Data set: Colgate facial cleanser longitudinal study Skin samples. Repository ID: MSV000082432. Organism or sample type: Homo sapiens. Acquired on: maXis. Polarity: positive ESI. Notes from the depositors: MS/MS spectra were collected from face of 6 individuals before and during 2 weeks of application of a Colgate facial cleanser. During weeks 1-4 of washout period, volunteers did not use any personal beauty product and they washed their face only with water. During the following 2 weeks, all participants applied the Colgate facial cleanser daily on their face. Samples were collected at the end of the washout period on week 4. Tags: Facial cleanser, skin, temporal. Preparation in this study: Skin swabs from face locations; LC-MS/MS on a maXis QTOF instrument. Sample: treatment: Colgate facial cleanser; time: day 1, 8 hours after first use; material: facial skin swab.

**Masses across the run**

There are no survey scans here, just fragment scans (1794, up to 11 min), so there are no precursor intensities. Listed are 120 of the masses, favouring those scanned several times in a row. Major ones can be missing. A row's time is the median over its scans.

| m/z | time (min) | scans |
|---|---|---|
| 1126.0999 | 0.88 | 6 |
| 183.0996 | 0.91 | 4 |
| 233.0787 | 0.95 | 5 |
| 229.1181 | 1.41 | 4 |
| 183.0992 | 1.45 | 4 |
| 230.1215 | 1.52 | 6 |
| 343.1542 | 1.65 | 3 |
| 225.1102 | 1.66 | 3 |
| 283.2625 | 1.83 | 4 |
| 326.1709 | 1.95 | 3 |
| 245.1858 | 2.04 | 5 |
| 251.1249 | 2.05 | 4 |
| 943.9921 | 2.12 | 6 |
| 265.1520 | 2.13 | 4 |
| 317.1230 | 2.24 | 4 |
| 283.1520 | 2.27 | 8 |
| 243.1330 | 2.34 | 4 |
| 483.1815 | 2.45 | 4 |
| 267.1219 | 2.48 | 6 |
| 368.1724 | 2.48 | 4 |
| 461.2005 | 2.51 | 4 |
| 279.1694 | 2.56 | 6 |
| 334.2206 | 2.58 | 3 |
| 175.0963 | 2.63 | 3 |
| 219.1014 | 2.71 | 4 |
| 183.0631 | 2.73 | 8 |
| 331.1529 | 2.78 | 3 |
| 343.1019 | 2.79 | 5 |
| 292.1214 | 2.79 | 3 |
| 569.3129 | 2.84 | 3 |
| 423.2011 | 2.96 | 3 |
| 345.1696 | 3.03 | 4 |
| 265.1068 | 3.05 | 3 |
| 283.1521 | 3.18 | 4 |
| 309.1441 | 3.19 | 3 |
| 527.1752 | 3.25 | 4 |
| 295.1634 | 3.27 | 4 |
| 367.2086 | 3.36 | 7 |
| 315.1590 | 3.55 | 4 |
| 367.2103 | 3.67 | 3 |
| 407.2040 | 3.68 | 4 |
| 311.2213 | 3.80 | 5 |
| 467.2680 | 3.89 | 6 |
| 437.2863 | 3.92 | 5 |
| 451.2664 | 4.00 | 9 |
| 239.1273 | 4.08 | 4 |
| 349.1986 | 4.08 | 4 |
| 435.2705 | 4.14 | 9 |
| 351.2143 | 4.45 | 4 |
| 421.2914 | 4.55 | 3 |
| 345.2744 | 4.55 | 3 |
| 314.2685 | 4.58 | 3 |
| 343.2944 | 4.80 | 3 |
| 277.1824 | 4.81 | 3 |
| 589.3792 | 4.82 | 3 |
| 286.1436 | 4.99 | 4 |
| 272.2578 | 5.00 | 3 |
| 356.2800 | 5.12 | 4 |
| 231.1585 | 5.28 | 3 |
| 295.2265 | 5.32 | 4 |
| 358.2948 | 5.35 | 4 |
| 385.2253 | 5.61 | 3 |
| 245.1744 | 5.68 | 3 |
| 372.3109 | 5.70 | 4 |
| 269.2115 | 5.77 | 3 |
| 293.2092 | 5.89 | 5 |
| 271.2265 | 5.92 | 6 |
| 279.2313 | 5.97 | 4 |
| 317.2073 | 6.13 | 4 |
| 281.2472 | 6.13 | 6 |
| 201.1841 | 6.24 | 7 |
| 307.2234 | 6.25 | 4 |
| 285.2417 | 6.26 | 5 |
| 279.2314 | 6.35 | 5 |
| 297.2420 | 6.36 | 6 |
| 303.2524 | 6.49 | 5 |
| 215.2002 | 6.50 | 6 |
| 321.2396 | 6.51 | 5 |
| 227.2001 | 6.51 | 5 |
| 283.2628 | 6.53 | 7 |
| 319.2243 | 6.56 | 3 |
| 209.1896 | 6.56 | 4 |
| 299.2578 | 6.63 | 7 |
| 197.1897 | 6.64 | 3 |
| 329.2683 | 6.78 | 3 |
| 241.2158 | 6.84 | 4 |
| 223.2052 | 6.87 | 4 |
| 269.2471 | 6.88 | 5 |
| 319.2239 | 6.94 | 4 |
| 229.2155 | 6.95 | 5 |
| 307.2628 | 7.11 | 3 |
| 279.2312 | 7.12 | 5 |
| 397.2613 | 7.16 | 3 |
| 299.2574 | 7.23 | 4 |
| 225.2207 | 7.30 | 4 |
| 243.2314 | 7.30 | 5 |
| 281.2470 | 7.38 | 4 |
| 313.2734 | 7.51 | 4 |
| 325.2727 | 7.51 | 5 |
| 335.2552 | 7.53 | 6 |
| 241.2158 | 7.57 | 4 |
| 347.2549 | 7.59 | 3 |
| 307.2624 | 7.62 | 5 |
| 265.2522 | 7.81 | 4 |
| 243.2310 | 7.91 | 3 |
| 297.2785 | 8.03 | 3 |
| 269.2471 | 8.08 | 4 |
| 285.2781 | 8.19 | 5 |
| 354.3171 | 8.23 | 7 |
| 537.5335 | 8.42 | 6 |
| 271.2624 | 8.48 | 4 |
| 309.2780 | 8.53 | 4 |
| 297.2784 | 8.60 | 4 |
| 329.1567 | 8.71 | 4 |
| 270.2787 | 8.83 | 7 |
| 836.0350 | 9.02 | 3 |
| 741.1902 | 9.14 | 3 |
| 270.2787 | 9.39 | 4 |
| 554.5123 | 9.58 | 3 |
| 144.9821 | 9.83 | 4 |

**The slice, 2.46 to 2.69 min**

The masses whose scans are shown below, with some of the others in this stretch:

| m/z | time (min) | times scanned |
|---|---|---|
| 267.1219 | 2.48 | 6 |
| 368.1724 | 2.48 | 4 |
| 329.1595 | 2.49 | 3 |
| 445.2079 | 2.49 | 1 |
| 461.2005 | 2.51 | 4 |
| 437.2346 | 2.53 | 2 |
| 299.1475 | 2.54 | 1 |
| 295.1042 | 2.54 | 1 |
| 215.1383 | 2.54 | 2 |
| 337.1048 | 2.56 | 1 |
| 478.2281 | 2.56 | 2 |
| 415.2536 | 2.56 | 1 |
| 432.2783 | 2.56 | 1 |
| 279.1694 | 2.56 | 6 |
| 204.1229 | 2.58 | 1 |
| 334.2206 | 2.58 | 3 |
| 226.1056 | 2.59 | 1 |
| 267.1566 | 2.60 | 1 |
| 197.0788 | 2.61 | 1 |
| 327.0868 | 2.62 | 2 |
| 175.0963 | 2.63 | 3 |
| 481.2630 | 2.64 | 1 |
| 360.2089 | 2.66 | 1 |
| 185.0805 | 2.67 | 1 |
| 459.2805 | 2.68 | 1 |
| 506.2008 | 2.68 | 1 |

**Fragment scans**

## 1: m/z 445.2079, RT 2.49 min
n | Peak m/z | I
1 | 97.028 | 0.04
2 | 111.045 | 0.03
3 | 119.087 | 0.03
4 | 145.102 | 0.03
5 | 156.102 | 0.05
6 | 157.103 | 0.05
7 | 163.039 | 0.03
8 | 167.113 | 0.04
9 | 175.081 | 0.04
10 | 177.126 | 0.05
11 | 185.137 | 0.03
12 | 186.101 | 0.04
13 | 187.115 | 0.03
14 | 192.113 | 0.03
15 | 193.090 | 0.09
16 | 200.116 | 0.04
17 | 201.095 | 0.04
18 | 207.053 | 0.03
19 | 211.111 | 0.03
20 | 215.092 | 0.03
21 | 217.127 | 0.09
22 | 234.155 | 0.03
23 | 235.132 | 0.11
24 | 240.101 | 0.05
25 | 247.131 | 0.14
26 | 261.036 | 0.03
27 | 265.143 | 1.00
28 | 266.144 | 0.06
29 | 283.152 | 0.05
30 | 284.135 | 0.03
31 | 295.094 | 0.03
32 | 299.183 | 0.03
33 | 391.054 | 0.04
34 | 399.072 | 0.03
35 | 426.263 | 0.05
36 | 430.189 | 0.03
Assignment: [M+H]+ of C21H32O10; a weak lead is dihydrophaseic acid 4-O-glucoside, CC(C=CC1(O)C2(C)COC1(C)CC(OC1OC(CO)C(O)C(O)C1O)C2)=CC(=O)O or something close to it. Confidence 0.52. Class: Prenol lipids.
Peak formulas, by exact mass:
  177.126 C12H17O+
  235.132 C14H19O3+
  247.131 C15H19O3+ (C6H14O7 lost)
  265.143 C15H21O4+ (C6H12O6 lost)
  283.152 C15H23O5+ (C6H10O5 lost)

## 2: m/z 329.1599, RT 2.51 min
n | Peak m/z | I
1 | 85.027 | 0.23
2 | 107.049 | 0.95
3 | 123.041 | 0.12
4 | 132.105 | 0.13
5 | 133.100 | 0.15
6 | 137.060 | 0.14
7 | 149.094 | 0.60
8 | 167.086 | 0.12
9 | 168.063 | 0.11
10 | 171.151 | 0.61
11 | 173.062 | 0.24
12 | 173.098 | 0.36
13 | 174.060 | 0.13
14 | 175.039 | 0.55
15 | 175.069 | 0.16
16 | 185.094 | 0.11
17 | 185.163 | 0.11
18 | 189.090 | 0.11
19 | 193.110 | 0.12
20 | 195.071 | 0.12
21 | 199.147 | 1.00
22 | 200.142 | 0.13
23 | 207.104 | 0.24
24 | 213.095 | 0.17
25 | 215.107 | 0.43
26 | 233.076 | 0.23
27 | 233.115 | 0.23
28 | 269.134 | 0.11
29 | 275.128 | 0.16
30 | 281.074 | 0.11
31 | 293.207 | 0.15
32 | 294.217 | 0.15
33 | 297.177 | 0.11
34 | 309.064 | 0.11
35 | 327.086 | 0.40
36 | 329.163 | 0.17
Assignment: Tentative composition C16H25O7+.

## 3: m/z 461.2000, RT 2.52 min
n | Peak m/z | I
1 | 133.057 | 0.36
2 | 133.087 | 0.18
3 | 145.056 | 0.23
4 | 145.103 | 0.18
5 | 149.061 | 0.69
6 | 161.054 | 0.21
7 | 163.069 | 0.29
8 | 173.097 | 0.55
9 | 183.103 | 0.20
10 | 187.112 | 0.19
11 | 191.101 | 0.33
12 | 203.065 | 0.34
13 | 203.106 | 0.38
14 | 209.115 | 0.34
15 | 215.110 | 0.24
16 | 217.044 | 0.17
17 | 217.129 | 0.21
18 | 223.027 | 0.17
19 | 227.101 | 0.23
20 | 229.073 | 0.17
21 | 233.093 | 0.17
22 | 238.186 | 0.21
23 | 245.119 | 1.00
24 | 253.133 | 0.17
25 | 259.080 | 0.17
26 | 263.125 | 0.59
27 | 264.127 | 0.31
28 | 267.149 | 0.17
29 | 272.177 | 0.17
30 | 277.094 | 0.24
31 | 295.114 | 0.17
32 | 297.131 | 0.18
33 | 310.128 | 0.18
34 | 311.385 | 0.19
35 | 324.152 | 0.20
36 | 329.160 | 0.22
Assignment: Ion formula C21H33O11+; adduct and structure open. A better scan would help confirm this. Some main peaks are unassigned, so the spectrum may be mixed.

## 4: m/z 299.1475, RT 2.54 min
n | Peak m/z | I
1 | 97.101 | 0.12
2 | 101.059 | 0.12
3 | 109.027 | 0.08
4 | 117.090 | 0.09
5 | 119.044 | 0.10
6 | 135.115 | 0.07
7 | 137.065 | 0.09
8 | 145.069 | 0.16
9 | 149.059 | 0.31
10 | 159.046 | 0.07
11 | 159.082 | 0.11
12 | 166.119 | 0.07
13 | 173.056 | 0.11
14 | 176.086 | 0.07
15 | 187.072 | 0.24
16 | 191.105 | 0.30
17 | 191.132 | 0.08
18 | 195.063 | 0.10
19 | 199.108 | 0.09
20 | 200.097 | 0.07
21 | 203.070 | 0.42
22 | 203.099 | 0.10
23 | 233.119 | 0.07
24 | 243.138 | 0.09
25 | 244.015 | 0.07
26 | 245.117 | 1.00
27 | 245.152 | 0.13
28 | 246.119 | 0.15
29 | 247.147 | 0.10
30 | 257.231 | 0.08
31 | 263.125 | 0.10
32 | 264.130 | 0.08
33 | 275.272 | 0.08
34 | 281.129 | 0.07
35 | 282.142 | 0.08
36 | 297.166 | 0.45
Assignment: Tentative composition C15H23O6+. Confidence 0.67.
Peak formulas, by exact mass:
  97.101 C7H13+
  101.059 C5H9O2+ (C10H14O4 lost)
  109.027 C6H5O2+ (C9H18O4 lost)
  117.090 C6H13O2+ (C9H10O4 lost)
  149.059 C9H9O2+ (C6H14O4 lost)
  195.063 C10H11O4+ (C5H12O2 lost)
  203.070 C12H11O3+
  245.117 C15H17O3+ (3 H2O lost)
  263.125 C15H19O4+ (2 H2O lost)

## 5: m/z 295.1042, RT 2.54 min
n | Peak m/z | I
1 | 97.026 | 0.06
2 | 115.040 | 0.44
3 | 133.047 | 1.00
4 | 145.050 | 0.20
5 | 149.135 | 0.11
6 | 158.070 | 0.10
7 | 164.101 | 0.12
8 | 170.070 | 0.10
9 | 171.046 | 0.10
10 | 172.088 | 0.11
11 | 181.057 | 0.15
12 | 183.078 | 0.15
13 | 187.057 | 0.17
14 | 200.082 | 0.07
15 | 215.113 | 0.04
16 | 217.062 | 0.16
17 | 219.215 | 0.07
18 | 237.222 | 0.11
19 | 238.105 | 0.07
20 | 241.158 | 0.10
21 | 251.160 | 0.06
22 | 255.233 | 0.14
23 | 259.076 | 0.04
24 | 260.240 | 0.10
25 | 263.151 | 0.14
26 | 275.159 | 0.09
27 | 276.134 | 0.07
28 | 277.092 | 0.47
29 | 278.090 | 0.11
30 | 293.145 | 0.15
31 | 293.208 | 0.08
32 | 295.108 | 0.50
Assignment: Tentative composition C11H19O9+. A better scan would help confirm this. Some main peaks are unassigned, so the spectrum may be mixed.

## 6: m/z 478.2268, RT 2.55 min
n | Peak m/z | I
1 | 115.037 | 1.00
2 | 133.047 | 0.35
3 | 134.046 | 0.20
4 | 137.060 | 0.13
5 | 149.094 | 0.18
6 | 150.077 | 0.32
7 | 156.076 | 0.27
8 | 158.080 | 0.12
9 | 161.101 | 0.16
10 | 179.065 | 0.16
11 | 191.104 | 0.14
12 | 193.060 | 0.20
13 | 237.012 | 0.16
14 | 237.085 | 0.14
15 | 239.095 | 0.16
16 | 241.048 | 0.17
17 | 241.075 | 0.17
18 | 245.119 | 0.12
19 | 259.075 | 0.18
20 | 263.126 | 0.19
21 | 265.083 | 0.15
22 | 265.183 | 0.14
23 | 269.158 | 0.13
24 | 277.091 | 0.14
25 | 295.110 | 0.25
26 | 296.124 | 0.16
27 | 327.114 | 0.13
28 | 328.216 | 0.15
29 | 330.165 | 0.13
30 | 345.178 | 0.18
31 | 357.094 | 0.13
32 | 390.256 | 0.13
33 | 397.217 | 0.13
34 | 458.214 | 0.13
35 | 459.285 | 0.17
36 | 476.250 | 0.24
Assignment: Tentative composition C21H36NO11+.

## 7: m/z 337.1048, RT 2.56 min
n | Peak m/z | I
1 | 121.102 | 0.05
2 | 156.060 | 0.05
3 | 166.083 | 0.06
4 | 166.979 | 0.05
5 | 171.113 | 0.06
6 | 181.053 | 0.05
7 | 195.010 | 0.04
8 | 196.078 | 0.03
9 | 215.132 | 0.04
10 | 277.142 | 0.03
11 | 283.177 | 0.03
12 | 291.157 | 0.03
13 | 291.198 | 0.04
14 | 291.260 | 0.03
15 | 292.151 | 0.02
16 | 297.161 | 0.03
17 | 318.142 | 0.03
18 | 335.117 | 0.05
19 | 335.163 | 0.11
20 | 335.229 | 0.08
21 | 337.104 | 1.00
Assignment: Tentative composition C15H22KO6+. This ion alone may not settle the call.

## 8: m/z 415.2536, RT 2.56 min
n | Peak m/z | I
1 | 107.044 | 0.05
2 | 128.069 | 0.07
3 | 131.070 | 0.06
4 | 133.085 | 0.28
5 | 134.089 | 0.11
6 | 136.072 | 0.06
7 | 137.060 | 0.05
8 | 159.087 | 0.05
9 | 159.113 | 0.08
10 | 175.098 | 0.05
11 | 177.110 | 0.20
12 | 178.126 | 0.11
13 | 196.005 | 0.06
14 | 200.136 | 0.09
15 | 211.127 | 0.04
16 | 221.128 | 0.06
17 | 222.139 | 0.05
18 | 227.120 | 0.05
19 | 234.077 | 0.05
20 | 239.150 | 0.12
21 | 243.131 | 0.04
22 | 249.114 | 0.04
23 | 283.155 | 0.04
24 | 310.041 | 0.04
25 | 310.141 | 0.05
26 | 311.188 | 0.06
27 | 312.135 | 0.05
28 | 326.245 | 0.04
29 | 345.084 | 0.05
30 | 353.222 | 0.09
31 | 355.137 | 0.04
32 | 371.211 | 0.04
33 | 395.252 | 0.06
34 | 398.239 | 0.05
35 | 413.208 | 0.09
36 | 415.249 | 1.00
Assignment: Ion formula C18H39O10+; adduct and structure open. A better scan would help confirm this.

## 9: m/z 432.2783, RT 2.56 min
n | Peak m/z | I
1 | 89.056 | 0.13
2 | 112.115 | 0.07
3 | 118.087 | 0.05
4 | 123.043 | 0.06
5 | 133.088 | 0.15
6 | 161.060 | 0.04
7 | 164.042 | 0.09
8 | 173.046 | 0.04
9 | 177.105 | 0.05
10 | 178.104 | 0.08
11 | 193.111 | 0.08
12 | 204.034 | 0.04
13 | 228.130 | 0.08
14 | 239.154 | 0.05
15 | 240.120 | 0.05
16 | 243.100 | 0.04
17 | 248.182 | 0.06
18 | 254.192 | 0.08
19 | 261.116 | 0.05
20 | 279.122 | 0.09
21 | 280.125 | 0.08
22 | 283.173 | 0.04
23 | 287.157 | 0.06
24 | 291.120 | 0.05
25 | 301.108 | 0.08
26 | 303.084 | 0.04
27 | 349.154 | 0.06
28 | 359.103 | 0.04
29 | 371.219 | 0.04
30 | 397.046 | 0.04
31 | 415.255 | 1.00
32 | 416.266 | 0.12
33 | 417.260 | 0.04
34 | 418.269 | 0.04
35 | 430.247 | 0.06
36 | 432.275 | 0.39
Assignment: Tentative composition C18H42NO10+. This ion alone may not settle the call. Confidence 0.78.
Peak formulas, by exact mass:
  123.043 C7H7O2+
  283.173 C12H27O7+ (C6H15NO3 lost)
  415.255 C18H39O10+ (NH3 lost)
  432.275 C18H42NO10+ (precursor)

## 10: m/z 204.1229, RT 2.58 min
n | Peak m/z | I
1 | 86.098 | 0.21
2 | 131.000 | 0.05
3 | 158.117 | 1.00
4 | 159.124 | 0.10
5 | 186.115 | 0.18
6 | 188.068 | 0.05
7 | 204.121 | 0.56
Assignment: Ion formula C9H18NO4+; adduct and structure open. A better scan would help confirm this. Confidence 0.98.
Peak formulas, by exact mass:
  158.117 C8H16NO2+ (CH2O2 lost)
  204.121 C9H18NO4+ (precursor)

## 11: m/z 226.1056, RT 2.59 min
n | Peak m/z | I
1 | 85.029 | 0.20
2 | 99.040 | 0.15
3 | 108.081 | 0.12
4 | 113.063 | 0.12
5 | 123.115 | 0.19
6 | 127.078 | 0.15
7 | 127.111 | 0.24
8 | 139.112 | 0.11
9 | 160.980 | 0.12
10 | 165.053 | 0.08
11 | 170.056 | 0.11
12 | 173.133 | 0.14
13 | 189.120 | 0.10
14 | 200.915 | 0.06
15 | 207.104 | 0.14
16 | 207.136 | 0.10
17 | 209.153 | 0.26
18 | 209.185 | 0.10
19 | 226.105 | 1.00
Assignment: Small ions: 85.029 C4H5O2+. No confident formula. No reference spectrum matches.

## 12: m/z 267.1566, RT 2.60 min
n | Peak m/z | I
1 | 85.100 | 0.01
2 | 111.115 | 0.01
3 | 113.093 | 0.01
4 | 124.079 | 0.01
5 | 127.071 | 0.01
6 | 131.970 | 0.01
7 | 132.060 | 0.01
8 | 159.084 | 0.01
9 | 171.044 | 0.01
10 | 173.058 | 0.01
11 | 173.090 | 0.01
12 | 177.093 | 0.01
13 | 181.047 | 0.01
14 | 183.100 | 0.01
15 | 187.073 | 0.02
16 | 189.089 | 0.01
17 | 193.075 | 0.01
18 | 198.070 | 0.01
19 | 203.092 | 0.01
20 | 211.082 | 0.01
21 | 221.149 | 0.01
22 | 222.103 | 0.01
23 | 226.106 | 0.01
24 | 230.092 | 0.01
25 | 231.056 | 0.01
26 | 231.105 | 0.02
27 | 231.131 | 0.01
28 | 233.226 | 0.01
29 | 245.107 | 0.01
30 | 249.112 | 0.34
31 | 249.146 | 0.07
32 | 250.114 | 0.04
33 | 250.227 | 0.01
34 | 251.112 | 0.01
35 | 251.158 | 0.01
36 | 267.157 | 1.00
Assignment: Ion formula C13H24NaO4+; adduct and structure open.

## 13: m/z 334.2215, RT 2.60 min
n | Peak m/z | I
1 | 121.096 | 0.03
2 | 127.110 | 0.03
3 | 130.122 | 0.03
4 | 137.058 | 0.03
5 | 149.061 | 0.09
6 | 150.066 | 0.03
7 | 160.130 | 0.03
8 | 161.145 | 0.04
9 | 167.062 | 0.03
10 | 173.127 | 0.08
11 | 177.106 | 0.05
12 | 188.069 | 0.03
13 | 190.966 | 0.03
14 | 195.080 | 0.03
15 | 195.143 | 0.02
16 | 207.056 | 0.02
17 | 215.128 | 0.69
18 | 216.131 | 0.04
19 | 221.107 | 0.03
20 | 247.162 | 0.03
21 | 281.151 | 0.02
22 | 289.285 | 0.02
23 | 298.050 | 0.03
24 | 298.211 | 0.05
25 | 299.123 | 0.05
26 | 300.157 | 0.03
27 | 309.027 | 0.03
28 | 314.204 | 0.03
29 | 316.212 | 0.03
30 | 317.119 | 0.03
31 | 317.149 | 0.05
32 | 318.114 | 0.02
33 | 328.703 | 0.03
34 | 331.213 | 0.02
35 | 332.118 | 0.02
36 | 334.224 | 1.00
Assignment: Ranked ion formulas (unconfirmed): C16H32NO6+ 0.23. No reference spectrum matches.

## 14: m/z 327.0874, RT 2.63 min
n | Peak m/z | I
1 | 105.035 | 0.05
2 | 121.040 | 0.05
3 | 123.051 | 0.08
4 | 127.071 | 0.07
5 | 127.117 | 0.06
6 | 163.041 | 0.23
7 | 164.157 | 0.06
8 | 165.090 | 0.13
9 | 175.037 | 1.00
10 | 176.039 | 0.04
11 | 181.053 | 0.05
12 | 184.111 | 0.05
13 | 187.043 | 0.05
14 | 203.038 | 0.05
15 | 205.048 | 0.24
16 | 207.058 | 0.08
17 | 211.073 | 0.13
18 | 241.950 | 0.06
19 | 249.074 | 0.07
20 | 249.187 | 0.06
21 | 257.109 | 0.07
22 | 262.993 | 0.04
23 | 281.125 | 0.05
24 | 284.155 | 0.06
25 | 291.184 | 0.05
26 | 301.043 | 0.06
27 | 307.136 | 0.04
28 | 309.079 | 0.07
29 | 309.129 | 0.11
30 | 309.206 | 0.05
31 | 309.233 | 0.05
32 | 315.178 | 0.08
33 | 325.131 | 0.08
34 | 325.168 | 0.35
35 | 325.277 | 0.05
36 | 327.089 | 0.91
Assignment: Ion formula C18H15O6+; adduct and structure open. A better scan would help confirm this. Some main peaks are unassigned, so the spectrum may be mixed.

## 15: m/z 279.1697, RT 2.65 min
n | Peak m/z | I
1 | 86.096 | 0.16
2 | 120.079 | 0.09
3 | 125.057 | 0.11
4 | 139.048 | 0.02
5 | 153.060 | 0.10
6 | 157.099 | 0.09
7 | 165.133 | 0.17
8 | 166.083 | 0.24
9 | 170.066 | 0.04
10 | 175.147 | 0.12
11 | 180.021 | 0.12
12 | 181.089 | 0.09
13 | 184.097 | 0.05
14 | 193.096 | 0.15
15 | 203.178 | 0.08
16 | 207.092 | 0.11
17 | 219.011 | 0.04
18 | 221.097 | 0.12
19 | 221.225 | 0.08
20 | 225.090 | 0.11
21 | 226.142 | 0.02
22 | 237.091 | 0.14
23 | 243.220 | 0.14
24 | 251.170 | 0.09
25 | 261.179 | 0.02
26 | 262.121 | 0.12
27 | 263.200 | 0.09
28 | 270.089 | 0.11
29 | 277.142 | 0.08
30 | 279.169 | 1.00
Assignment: Ion formula C15H23N2O3+; adduct and structure open. A better scan would help confirm this.

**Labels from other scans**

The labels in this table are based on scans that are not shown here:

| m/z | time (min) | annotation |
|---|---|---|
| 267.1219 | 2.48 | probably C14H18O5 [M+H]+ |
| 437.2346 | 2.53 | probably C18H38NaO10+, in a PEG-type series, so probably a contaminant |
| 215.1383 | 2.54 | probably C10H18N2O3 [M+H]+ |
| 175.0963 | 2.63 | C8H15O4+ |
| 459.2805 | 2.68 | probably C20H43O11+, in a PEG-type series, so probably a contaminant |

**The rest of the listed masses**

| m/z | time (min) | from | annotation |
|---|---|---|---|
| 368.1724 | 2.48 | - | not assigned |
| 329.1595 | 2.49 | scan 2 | tentatively C16H25O7+ |
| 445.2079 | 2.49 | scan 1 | tentatively dihydrophaseic acid 4-O-glucoside or an isomer, C21H32O10 [M+H]+ |
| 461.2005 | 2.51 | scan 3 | probably C21H33O11+ (the spectrum may be mixed) |
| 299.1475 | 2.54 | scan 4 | tentatively C15H23O6+ |
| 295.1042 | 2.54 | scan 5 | tentatively C11H19O9+ (the spectrum may be mixed) |
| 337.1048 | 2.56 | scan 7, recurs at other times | tentatively C15H22KO6+ (perhaps background, or a peak's tail) |
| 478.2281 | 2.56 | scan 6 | tentatively C21H36NO11+ |
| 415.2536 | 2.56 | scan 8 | probably C18H39O10+, in a PEG-type series, so probably a contaminant |
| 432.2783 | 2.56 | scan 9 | tentatively C18H42NO10+ |
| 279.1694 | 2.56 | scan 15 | probably C15H23N2O3+ |
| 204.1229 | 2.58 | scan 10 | probably C9H18NO4+ |
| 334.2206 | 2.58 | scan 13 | not assigned |
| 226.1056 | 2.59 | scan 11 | not assigned |
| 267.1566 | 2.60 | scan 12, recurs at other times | probably C13H24NaO4+ (perhaps background, or a peak's tail) |
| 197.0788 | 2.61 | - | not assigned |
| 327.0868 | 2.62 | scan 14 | probably C18H15O6+ (the spectrum may be mixed) |
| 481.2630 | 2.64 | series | likely an ethoxylated polymer, in a series 44.026 Da apart in neutral mass |
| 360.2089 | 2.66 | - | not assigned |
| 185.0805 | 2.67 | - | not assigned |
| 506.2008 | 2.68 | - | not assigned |